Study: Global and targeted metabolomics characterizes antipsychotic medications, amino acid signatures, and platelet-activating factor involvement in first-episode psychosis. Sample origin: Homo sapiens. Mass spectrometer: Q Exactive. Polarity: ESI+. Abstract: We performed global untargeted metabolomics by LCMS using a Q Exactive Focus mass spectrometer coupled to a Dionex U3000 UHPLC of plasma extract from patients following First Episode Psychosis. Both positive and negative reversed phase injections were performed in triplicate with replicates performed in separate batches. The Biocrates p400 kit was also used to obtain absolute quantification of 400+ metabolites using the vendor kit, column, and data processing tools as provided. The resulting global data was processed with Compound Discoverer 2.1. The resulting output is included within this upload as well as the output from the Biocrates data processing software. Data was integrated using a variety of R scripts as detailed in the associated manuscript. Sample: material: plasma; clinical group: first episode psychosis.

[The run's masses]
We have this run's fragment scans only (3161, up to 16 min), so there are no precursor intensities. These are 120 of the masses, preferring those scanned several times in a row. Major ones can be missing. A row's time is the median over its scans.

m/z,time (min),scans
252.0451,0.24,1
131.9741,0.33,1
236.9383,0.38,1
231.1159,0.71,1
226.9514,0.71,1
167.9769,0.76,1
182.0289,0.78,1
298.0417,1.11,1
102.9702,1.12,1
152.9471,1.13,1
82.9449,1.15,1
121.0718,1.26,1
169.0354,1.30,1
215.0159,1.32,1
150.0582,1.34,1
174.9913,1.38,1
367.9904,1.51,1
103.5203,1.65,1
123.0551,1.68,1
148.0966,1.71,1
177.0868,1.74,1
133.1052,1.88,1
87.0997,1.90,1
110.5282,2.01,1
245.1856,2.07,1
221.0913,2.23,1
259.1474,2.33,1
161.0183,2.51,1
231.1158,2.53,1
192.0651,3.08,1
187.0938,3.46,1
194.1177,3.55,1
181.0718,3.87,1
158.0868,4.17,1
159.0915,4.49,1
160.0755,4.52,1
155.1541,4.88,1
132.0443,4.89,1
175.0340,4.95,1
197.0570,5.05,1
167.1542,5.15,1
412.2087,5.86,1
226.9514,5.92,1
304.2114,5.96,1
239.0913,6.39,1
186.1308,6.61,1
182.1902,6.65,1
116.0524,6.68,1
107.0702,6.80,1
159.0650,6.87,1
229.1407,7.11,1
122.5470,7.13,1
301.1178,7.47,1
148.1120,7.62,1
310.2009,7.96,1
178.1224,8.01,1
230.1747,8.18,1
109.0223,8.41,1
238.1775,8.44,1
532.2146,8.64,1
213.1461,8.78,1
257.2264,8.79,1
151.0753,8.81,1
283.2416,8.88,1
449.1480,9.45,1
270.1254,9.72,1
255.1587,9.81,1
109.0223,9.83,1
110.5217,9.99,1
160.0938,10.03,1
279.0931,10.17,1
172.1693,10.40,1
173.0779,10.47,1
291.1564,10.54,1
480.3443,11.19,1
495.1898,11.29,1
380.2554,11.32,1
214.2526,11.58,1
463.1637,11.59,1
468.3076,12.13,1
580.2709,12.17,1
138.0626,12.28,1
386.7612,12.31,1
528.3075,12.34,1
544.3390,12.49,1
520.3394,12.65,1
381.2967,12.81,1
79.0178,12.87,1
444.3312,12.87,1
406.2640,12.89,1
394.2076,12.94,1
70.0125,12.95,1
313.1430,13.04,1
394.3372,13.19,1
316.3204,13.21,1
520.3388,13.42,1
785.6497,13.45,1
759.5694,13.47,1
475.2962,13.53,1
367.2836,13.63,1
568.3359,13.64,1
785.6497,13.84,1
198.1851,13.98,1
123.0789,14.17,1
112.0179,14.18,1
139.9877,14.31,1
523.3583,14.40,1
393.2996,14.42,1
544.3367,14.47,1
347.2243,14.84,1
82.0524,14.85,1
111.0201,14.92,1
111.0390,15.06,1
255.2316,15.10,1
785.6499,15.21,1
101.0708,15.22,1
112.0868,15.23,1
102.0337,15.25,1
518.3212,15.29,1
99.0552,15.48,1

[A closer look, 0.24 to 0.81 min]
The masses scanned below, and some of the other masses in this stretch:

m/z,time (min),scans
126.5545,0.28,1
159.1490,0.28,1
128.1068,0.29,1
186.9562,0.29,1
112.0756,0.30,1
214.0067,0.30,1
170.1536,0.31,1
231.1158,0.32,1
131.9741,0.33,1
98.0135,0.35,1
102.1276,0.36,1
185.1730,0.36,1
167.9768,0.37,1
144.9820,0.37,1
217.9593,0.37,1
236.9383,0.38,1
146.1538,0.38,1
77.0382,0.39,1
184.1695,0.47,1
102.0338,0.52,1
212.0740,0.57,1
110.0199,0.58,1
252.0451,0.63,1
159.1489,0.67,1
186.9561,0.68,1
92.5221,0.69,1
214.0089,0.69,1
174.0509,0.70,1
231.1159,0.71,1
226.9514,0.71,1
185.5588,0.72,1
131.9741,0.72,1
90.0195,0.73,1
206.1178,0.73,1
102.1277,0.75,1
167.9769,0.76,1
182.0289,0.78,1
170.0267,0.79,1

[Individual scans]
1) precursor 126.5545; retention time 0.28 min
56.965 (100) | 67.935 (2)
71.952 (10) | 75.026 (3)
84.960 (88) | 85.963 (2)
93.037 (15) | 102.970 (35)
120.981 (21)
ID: Likely inorganic or metal-containing ion. (p = 0.80)

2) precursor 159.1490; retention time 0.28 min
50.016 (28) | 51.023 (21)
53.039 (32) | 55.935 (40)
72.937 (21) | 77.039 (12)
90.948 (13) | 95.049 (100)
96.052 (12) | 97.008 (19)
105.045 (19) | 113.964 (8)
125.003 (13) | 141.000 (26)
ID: Best ion formula, uncertain: C8H19N2O+. Much of the strong signal is not assigned to this ion.

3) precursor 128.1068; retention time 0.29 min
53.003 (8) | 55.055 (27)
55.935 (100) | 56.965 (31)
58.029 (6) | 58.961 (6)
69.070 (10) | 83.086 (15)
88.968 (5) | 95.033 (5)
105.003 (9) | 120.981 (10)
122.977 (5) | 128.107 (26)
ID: The ion is C7H14NO+. Much of the strong signal is not assigned to this ion.

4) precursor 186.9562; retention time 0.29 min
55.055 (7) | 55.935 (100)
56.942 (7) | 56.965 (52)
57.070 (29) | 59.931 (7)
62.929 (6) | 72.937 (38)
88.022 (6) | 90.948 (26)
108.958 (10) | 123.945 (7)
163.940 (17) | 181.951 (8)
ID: Likely inorganic or metal-containing ion. (p = 0.80)

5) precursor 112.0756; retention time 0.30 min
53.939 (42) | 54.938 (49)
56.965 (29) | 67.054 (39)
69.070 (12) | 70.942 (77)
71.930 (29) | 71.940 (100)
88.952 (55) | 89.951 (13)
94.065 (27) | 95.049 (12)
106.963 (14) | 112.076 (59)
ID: The ion is C6H10NO+. Much of the strong signal is not assigned to this ion.

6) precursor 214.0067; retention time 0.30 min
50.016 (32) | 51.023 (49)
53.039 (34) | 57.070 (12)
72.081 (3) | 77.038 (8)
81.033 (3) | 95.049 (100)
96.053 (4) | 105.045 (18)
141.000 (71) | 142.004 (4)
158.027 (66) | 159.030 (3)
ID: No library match. No confident formula.

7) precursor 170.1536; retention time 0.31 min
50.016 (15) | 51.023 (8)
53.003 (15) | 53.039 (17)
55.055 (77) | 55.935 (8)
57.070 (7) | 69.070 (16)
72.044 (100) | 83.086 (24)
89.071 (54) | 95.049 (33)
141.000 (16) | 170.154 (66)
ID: Ion C10H20NO+, likely [M+H]+ of C10H19NO; structure open. (p = 0.79).
Annotated peaks:
  50.016 = C4H2+•
  51.023 = C4H3+
  53.003 = C3HO+
  53.039 = C4H5+
  55.055 = C4H7+
  57.070 = C4H9+
  69.070 = C5H9+
  72.044 = C3H6NO+ loss of C7H14
  83.086 = C6H11+ loss of C4H9NO
  170.154 = C10H20NO+ (precursor)

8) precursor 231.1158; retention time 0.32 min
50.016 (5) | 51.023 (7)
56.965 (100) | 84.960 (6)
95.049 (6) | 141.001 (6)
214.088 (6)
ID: Likely inorganic or metal-containing ion. A better scan would help confirm this. (p = 0.78)

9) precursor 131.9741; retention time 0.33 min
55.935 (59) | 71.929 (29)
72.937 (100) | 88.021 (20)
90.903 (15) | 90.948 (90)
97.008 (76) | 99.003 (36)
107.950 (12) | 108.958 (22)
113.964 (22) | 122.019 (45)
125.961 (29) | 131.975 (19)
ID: Likely inorganic or metal-containing ion. (p = 0.80)

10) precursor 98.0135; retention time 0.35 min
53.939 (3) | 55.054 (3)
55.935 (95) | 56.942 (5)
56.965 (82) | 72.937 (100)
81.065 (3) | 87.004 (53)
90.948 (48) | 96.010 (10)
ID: Likely inorganic or metal-containing ion. (p = 0.80)

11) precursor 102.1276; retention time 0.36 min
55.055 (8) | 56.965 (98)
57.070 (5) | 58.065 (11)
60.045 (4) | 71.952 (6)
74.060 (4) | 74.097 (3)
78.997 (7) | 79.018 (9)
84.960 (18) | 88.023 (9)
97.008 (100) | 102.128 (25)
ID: Ion C6H16N+, likely [M+H]+ of C6H15N; structure open. Much of the strong signal is not assigned to this ion.

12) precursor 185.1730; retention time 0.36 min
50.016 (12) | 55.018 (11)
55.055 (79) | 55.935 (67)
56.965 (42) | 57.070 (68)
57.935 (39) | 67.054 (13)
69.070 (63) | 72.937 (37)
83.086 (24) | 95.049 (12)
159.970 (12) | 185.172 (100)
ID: Best ion formula, uncertain: C11H22NO+. What was isolated is the M+1 isotope of that ion. (p = 0.80)

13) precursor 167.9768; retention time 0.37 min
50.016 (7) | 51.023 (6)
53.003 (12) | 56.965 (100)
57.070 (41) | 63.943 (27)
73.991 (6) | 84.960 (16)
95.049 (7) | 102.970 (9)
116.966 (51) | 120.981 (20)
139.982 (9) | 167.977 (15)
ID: Likely inorganic or metal-containing ion. (p = 0.80)

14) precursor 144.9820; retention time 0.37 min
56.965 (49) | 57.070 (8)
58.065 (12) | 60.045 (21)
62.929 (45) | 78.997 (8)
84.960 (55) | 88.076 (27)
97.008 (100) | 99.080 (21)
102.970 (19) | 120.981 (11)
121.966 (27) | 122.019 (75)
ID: Likely inorganic or metal-containing ion. A better scan would help confirm this. (p = 0.78)

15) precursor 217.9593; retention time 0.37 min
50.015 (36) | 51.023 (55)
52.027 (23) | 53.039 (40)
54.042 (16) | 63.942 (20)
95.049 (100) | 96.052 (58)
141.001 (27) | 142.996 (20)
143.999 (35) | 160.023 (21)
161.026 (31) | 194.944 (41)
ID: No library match. No confident formula.

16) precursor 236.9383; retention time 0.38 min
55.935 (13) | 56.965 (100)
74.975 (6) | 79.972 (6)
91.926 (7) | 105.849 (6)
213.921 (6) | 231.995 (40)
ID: Likely inorganic or metal-containing ion. (p = 0.80)

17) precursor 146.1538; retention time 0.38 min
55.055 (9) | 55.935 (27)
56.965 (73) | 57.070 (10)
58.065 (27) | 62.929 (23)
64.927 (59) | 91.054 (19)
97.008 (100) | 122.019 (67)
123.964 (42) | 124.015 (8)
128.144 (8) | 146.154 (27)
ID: Best ion formula, uncertain: C8H20NO+. The call may need more than this one scan. Much of the strong signal is not assigned to this ion.

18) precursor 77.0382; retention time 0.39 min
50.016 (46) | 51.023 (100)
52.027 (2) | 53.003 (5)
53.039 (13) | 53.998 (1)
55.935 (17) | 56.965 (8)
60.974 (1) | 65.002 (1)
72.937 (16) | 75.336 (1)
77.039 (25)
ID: Best ion formula, uncertain: C6H5+. Possibly formed in the source. (p = 0.67).
Annotated peaks:
  50.016 = C4H2+•
  51.023 = C4H3+ loss of C2H2
  77.039 = C6H5+ (precursor)

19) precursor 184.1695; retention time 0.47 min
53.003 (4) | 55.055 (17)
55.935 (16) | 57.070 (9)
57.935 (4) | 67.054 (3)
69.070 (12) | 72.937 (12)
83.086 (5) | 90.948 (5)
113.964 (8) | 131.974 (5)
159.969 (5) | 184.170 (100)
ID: The ion is C11H22NO+.

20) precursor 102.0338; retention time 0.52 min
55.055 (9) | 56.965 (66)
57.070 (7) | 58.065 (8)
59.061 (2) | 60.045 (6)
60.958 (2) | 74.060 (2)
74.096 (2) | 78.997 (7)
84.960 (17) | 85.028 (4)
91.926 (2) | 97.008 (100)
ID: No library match. No confident formula.

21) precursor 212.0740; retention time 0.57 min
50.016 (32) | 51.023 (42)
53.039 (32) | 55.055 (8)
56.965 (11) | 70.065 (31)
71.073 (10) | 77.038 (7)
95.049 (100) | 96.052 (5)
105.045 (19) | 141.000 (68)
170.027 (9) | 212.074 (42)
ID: Best ion formula, uncertain: C10H14NO2S+. (p = 0.54).
Chance of each structure for C10H13NO2S [M+H]+:
  1-(benzenesulfonyl)pyrrolidine, O=S(=O)(c1ccccc1)N1CCCC1, p=44%
  none of these, p=56%
Annotated peaks:
  50.016 = C4H2+•
  51.023 = C4H3+
  53.039 = C4H5+
  55.055 = C4H7+
  70.065 = C4H8N+
  77.038 = C6H5+
  95.049 = C6H7O+
  141.000 = C6H5O2S+ loss of C4H9N
  170.027 = C7H8NO2S+ loss of C3H6
  212.074 = C10H14NO2S+ (precursor)

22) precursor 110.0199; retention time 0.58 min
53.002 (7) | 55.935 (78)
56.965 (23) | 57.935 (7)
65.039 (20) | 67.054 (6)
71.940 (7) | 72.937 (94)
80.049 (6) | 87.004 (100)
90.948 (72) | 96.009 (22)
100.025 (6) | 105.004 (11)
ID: Likely inorganic or metal-containing ion. (p = 0.80)

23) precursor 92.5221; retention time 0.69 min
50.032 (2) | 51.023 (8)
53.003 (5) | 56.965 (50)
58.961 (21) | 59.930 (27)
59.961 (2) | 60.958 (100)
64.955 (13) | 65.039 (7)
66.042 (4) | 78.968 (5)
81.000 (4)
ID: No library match. No confident formula.

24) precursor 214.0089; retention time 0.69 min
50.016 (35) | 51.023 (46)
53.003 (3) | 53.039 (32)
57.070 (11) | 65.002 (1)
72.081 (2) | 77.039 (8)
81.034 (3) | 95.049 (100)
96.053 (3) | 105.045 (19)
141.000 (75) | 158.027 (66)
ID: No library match. No confident formula.

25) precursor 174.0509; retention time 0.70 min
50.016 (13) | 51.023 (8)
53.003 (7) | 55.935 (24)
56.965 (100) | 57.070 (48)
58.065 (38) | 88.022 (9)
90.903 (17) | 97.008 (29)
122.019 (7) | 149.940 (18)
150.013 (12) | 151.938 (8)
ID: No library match. No confident formula.

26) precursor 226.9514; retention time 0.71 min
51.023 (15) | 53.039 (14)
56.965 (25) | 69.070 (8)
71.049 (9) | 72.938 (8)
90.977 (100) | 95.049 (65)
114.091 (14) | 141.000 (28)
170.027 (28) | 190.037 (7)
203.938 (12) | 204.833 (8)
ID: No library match. No confident formula.

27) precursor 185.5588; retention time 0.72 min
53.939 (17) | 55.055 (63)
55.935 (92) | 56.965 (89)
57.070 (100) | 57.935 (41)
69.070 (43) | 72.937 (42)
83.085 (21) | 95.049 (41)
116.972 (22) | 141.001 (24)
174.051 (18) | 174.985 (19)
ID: Likely inorganic or metal-containing ion. A better scan would help confirm this. (p = 0.78)

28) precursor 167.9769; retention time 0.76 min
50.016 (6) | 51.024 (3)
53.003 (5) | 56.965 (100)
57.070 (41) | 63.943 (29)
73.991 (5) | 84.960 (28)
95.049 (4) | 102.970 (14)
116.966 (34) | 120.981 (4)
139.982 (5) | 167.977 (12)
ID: Likely inorganic or metal-containing ion. (p = 0.80)

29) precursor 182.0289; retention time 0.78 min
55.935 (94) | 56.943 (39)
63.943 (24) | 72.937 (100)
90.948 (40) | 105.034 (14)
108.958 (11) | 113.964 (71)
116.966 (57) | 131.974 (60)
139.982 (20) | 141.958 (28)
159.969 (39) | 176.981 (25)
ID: Likely inorganic or metal-containing ion. (p = 0.80)

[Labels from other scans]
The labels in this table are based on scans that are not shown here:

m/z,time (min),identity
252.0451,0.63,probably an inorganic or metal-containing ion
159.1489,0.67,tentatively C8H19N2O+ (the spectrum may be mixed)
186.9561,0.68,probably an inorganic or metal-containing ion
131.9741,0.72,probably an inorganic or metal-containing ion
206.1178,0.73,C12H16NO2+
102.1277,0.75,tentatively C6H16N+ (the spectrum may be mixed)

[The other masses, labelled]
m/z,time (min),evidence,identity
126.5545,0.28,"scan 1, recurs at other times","probably an inorganic or metal-containing ion (perhaps background, or a peak's tail)"
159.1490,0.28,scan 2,tentatively C8H19N2O+ (the spectrum may be mixed)
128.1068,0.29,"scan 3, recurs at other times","probably C7H14NO+ (the spectrum may be mixed) (perhaps background, or a peak's tail)"
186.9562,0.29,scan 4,probably an inorganic or metal-containing ion
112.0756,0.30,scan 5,probably C6H10NO+ (the spectrum may be mixed)
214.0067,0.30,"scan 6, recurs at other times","unknown (perhaps background, or a peak's tail)"
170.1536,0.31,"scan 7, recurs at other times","probably C10H19NO [M+H]+ (perhaps background, or a peak's tail)"
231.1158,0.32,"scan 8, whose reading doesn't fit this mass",unknown
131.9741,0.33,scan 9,probably an inorganic or metal-containing ion
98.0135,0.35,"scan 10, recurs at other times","probably an inorganic or metal-containing ion (perhaps background, or a peak's tail)"
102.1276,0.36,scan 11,probably C6H15N [M+H]+ (the spectrum may be mixed)
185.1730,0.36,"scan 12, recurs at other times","perhaps an isotope peak of C11H22NO+ (perhaps background, or a peak's tail)"
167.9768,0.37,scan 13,probably an inorganic or metal-containing ion
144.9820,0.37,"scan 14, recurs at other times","probably an inorganic or metal-containing ion (perhaps background, or a peak's tail)"
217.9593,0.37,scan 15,unknown
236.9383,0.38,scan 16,probably an inorganic or metal-containing ion
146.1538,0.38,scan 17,tentatively C8H20NO+ (the spectrum may be mixed)
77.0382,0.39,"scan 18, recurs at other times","tentatively C6H5+ (perhaps background, or a peak's tail)"
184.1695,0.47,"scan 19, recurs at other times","probably C11H22NO+ (perhaps background, or a peak's tail)"
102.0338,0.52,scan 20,unknown
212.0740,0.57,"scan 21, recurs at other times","tentatively C10H14NO2S+ (perhaps background, or a peak's tail)"
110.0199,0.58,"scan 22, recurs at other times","probably an inorganic or metal-containing ion (perhaps background, or a peak's tail)"
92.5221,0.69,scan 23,unknown
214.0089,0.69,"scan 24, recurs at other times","unknown (perhaps background, or a peak's tail)"
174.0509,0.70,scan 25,unknown
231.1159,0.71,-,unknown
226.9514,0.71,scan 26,unknown
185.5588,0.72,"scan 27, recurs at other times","probably an inorganic or metal-containing ion (perhaps background, or a peak's tail)"
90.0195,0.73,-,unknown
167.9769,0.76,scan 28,probably an inorganic or metal-containing ion
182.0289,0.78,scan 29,probably an inorganic or metal-containing ion
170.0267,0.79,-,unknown